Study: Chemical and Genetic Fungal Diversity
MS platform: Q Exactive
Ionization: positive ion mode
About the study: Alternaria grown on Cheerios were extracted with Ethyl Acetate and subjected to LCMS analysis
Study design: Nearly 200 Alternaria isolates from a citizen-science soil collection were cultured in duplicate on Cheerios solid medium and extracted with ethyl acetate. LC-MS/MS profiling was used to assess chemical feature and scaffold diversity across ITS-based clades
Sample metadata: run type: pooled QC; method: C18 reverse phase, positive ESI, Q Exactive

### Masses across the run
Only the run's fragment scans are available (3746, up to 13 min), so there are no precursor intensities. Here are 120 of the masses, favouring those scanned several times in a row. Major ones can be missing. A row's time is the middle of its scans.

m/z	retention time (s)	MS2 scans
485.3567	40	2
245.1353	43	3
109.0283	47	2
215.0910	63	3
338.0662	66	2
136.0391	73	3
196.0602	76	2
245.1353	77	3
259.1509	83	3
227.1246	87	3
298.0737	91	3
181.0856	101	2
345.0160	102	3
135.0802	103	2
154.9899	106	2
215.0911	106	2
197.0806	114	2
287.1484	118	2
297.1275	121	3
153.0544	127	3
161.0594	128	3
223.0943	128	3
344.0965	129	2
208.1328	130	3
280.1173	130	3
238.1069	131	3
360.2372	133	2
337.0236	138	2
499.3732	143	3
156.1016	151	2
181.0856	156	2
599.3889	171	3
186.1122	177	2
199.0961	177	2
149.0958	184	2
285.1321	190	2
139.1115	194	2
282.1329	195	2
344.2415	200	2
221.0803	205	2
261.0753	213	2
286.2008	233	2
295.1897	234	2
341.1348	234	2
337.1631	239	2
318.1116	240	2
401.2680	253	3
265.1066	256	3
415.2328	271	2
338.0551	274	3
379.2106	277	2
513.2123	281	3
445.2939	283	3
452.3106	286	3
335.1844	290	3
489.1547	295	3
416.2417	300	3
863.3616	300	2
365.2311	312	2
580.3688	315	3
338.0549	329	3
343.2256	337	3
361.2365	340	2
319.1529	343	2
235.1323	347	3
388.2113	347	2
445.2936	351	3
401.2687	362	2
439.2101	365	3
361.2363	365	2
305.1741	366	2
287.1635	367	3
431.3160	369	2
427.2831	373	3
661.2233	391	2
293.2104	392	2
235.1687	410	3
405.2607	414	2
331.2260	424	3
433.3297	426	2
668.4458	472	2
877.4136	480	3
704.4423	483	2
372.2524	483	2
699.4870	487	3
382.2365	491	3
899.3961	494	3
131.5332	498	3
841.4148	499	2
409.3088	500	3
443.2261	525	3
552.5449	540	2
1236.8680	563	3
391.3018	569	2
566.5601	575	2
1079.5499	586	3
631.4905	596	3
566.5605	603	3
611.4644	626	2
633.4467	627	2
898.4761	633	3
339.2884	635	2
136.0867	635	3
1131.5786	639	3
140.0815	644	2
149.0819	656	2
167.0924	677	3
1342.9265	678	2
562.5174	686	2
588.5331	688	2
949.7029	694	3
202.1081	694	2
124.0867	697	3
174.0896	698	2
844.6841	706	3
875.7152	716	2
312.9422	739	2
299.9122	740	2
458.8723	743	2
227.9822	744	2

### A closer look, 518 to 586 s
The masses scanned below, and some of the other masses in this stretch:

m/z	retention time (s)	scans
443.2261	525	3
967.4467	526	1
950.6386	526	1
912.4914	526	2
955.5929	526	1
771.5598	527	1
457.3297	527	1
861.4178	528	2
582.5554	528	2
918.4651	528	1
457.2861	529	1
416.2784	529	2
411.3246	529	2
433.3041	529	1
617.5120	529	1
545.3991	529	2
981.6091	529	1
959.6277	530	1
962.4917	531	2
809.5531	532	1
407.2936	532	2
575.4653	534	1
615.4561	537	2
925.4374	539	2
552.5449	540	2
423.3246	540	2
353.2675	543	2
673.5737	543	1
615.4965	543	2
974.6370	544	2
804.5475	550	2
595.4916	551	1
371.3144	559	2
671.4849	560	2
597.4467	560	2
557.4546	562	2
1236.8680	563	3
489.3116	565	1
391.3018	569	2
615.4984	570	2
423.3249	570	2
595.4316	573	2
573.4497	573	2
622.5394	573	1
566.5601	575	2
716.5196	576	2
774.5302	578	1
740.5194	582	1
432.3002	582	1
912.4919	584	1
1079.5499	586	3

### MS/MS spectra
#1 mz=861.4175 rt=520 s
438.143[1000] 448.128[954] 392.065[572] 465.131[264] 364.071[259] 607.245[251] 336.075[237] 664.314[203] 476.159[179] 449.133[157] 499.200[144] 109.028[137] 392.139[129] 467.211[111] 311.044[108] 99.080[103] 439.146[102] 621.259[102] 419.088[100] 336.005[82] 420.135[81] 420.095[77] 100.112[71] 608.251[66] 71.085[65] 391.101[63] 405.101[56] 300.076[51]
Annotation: By mass alone: 109.028 C6H5O2+, 100.112 C6H14N+, 99.080 C6H11O+, 71.085 C5H11+.

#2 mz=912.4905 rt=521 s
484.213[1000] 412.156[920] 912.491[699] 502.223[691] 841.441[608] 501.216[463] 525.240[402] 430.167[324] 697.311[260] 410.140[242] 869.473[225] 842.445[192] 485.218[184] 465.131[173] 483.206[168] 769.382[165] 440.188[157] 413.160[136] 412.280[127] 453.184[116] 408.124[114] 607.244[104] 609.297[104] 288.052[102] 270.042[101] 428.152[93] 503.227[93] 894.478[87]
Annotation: Unassigned.

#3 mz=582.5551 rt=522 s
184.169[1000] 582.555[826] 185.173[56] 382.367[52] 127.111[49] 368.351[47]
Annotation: Tentative composition C35H72N3O3+. This scan alone may not settle the call. Estimated probability 0.71.
Peak assignments:
- 127.111: C8H15O+
- 184.169: C11H22NO+
- 368.351: C23H46NO2+
- 382.367: C24H48NO2+
- 582.555: C35H72N3O3+ precursor

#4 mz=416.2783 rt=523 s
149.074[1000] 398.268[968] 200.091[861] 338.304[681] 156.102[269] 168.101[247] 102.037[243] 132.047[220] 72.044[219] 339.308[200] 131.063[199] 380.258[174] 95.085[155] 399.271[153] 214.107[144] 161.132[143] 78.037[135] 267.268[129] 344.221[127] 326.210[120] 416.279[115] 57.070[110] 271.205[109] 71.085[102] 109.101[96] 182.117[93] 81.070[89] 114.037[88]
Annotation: Ion C25H38NO4+, likely [M+H]+ of C25H37NO4; structure open. Estimated probability 0.95.
Possible structures for C25H37NO4 [M+H]+ (probability):
- CC1CC(C)C2C(C=CC(C3(C)OC3C)C2C(=O)C2=C(O)C(C(C)C)N(C)C2=O)C1 (17%)
- something else (83%)
Peak assignments:
- 57.070: C4H9+
- 71.085: C5H11+
- 72.044: C3H6NO+
- 81.070: C6H9+
- 95.085: C7H11+
- 109.101: C8H13+
- 156.102: C8H14NO2+
- 161.132: C12H17+
- 168.101: C9H14NO2+
- 182.117: C10H16NO2+
- 200.091: C9H14NO4+
- 214.107: C10H16NO4+
- 271.205: C19H27O+
- 326.210: C21H28NO2+
- 344.221: C21H30NO3+
- 380.258: C25H34NO2+
- 398.268: C25H36NO3+
- 416.279: C25H38NO4+ precursor

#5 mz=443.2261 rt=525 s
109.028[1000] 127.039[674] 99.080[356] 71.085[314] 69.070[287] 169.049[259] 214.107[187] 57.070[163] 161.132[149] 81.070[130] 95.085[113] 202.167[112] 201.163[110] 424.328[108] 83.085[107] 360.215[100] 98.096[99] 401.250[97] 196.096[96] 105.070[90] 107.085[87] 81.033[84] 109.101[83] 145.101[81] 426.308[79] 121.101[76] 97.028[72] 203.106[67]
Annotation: Tentative composition C22H35O9+. Estimated probability 0.83.
Peak assignments:
- 57.070: C4H9+
- 69.070: C5H9+
- 71.085: C5H11+
- 81.033: C5H5O+
- 81.070: C6H9+
- 83.085: C6H11+
- 95.085: C7H11+
- 97.028: C5H5O2+
- 99.080: C6H11O+
- 105.070: C8H9+
- 107.085: C8H11+
- 109.028: C6H5O2+
- 109.101: C8H13+
- 121.101: C9H13+
- 127.039: C6H7O3+
- 145.101: C11H13+
- 161.132: C12H17+
- 169.049: C8H9O4+
- 201.163: C15H21+
- 203.106: C13H15O2+

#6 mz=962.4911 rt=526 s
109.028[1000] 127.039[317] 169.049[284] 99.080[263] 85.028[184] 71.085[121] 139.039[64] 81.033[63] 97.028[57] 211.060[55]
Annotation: Tentative composition C46H76NO20+. Estimated probability 0.60.
Peak assignments:
- 71.085: C5H11+
- 81.033: C5H5O+
- 85.028: C4H5O2+
- 97.028: C5H5O2+
- 99.080: C6H11O+
- 109.028: C6H5O2+
- 127.039: C6H7O3+
- 139.039: C7H7O3+
- 169.049: C8H9O4+
- 211.060: C10H11O5+

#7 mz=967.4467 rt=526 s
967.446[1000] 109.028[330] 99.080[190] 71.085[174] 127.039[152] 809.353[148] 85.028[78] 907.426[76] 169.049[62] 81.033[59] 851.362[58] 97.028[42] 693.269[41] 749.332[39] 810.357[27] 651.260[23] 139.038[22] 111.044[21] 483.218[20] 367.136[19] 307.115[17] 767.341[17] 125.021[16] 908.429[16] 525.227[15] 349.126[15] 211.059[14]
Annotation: Tentative composition C46H72NaO20+. Estimated probability 0.64.
Peak assignments:
- 71.085: C5H11+
- 81.033: C5H5O+
- 85.028: C4H5O2+
- 97.028: C5H5O2+
- 99.080: C6H11O+
- 109.028: C6H5O2+
- 111.044: C6H7O2+
- 125.021: C4H6NaO3+
- 127.039: C6H7O3+
- 139.038: C7H7O3+
- 169.049: C8H9O4+
- 211.059: C10H11O5+
- 307.115: C14H20NaO6+
- 367.136: C16H24NaO8+
- 483.218: C22H36NaO10+
- 651.260: C30H44NaO14+
- 693.269: C32H46NaO15+
- 749.332: C36H54NaO15+
- 809.353: C38H58NaO17+
- 851.362: C40H60NaO18+
- 907.426: C44H68NaO18+
- 967.446: C46H72NaO20+ precursor

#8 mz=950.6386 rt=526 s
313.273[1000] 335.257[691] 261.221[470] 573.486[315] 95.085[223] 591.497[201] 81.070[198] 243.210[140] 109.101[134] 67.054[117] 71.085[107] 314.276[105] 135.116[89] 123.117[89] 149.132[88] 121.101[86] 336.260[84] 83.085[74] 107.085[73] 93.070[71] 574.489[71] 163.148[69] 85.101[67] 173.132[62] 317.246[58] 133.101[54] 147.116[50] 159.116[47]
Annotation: By mass alone: 173.132 C13H17+, 163.148 C12H19+, 149.132 C11H17+, 147.116 C11H15+, 135.116 C10H15+, 133.101 C10H13+, 123.117 C9H15+, 121.101 C9H13+, 109.101 C8H13+, 107.085 C8H11+, 95.085 C7H11+, 93.070 C7H9+, 85.101 C6H13+, 83.085 C6H11+, 81.070 C6H9+, 71.085 C5H11+, 67.054 C5H7+.

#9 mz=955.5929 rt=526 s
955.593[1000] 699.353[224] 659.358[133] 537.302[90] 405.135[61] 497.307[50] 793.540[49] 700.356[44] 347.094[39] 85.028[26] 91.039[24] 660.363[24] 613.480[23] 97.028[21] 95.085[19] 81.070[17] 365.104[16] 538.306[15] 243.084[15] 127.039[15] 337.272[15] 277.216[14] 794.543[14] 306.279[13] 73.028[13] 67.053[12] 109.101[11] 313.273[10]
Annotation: Mass differences fit C6H10O5 to 793.540. By mass alone: 127.039 C6H7O3+, 109.101 C8H13+, 97.028 C5H5O2+, 95.085 C7H11+, 91.039 C3H7O3+, 85.028 C4H5O2+, 81.070 C6H9+, 67.053 C5H7+.

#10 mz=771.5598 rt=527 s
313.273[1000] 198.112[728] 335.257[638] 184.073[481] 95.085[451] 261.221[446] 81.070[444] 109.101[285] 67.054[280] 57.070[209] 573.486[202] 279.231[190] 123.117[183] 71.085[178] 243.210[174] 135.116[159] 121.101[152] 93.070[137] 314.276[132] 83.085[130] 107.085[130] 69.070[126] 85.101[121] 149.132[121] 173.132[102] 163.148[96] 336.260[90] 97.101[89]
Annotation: By mass alone: 173.132 C13H17+, 163.148 C12H19+, 149.132 C11H17+, 135.116 C10H15+, 123.117 C9H15+, 121.101 C9H13+, 109.101 C8H13+, 107.085 C8H11+, 97.101 C7H13+, 95.085 C7H11+, 93.070 C7H9+, 85.101 C6H13+, 83.085 C6H11+, 81.070 C6H9+, 71.085 C5H11+, 69.070 C5H9+, 67.054 C5H7+, 57.070 C4H9+.

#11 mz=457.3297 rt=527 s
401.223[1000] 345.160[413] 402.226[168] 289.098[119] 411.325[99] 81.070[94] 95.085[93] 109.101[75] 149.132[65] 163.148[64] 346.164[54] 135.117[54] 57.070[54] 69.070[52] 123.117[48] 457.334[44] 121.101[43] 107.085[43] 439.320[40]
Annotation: Tentative composition C29H45O4+. Much of the strong signal is not assigned to this ion.

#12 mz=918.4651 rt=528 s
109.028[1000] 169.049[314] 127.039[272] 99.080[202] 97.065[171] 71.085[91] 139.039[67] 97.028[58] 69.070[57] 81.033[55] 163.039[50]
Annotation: Ion C44H72NO19+, likely [M+NH4]+ of C44H68O19; structure open. Estimated probability 0.74.
Peak assignments:
- 69.070: C5H9+
- 71.085: C5H11+
- 81.033: C5H5O+
- 97.028: C5H5O2+
- 97.065: C6H9O+
- 99.080: C6H11O+
- 109.028: C6H5O2+
- 127.039: C6H7O3+
- 139.039: C7H7O3+
- 163.039: C9H7O3+
- 169.049: C8H9O4+

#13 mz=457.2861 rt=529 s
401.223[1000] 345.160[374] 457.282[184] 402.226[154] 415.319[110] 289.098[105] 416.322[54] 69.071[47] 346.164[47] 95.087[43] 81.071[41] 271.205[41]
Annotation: Tentative composition C28H42O3P+. This scan alone may not settle the call. Estimated probability 0.69.
Possible structures for C28H41O3P [M+H]+ (probability):
- CC(C)(C)c1cc(C(C)(C)C)c2op(O)oc3c(C(C)(C)C)cc(C(C)(C)C)cc3c2c1 (17%)
- something else (83%)
Peak assignments:
- 289.098: C16H18O3P+
- 345.160: C20H26O3P+
- 401.223: C24H34O3P+
- 457.282: C28H42O3P+ precursor

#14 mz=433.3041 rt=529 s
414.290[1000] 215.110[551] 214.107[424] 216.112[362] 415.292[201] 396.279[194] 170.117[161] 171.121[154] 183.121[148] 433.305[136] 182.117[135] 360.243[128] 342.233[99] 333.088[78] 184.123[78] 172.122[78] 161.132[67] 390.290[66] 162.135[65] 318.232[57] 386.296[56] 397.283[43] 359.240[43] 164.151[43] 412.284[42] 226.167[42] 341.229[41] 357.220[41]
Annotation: Tentative composition C25H41N2O4+. Another ion of the same compound would help confirm this.

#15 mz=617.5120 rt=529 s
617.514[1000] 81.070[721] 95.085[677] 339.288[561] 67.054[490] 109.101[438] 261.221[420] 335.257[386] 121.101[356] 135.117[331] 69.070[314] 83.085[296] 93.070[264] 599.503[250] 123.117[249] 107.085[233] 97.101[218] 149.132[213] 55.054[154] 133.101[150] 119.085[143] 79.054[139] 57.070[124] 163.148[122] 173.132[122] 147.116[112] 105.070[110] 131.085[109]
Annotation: Tentative composition C39H69O5+. Estimated probability 0.70.
Peak assignments:
- 55.054: C4H7+
- 57.070: C4H9+
- 67.054: C5H7+
- 69.070: C5H9+
- 79.054: C6H7+
- 81.070: C6H9+
- 83.085: C6H11+
- 93.070: C7H9+
- 95.085: C7H11+
- 97.101: C7H13+
- 105.070: C8H9+
- 107.085: C8H11+
- 109.101: C8H13+
- 119.085: C9H11+
- 121.101: C9H13+
- 123.117: C9H15+
- 131.085: C10H11+
- 133.101: C10H13+
- 135.117: C10H15+
- 147.116: C11H15+
- 149.132: C11H17+
- 163.148: C12H19+
- 173.132: C13H17+
- 261.221: C18H29O+
- 335.257: C21H35O3+
- 339.288: C21H39O3+
- 599.503: C39H67O4+
- 617.514: C39H69O5+ precursor

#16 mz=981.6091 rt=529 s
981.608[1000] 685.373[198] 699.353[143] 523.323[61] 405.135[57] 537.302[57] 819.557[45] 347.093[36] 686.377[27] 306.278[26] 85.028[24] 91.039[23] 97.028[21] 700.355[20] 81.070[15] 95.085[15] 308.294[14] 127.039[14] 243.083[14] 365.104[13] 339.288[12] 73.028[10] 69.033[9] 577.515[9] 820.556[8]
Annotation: Mass differences fit C6H10O5 to 819.557. By mass alone: 127.039 C6H7O3+, 97.028 C5H5O2+, 95.085 C7H11+, 91.039 C3H7O3+, 85.028 C4H5O2+, 81.070 C6H9+, 73.028 C3H5O2+.

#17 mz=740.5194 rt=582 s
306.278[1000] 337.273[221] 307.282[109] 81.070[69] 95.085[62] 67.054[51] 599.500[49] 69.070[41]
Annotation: Ion C41H75NO8P+, likely [M+H]+ of C41H74NO8P; structure open. Estimated probability 0.97. Class: Glycerophospholipids.
Peak assignments:
- 67.054: C5H7+
- 69.070: C5H9+
- 81.070: C6H9+
- 95.085: C7H11+
- 306.278: C20H36NO+
- 337.273: C21H37O3+
- 599.500: C39H67O4+

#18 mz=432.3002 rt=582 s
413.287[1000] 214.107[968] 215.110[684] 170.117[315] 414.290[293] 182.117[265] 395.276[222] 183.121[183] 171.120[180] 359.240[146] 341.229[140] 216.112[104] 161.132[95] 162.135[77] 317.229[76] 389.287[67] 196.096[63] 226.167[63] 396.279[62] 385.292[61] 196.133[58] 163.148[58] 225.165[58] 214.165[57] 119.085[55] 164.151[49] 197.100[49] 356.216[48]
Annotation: By mass alone: 170.117 C9H16NO2+, 163.148 C12H19+, 161.132 C12H17+, 119.085 C9H11+.

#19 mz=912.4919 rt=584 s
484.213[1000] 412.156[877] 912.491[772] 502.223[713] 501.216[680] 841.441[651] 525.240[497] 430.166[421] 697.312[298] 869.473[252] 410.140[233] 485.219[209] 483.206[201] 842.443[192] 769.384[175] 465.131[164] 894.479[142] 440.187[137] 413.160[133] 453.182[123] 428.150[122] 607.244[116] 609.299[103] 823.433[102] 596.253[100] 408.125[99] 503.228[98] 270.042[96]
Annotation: No confident match or formula.

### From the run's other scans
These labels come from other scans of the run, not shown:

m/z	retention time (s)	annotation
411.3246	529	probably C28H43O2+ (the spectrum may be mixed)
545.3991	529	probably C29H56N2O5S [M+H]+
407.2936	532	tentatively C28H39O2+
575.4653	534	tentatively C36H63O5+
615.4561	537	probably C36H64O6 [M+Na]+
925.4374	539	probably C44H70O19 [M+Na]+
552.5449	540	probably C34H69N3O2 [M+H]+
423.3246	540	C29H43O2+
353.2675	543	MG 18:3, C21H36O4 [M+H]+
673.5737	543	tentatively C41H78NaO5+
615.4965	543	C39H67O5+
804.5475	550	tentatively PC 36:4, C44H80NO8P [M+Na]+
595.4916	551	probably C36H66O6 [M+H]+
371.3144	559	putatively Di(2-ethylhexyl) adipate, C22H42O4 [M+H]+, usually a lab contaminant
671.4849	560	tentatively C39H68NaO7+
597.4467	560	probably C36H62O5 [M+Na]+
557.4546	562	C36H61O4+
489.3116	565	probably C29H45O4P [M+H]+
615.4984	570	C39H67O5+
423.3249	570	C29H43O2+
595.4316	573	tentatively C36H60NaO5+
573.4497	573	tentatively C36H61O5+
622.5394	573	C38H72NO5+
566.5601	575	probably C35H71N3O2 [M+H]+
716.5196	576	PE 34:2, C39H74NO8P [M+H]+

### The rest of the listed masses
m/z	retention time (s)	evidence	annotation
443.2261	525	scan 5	tentatively C22H35O9+
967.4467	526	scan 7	tentatively C46H72NaO20+
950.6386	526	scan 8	unknown
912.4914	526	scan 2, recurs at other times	unknown (perhaps background, or a peak's tail)
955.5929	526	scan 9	unknown
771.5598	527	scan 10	unknown
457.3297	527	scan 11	tentatively C29H45O4+ (the spectrum may be mixed)
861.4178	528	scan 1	unknown
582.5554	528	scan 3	tentatively C35H72N3O3+
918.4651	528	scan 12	probably C44H68O19 [M+NH4]+
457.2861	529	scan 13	tentatively C28H42O3P+
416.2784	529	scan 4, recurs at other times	probably C25H37NO4 [M+H]+ (perhaps background, or a peak's tail)
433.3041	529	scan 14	tentatively C25H41N2O4+
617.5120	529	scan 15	tentatively C39H69O5+
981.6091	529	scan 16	unknown
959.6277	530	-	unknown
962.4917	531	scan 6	tentatively C46H76NO20+
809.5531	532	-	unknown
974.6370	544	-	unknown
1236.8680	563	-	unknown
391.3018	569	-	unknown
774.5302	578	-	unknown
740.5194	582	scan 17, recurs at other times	probably C41H74NO8P [M+H]+ (perhaps background, or a peak's tail)
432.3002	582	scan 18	unknown
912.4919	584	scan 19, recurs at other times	unknown (perhaps background, or a peak's tail)
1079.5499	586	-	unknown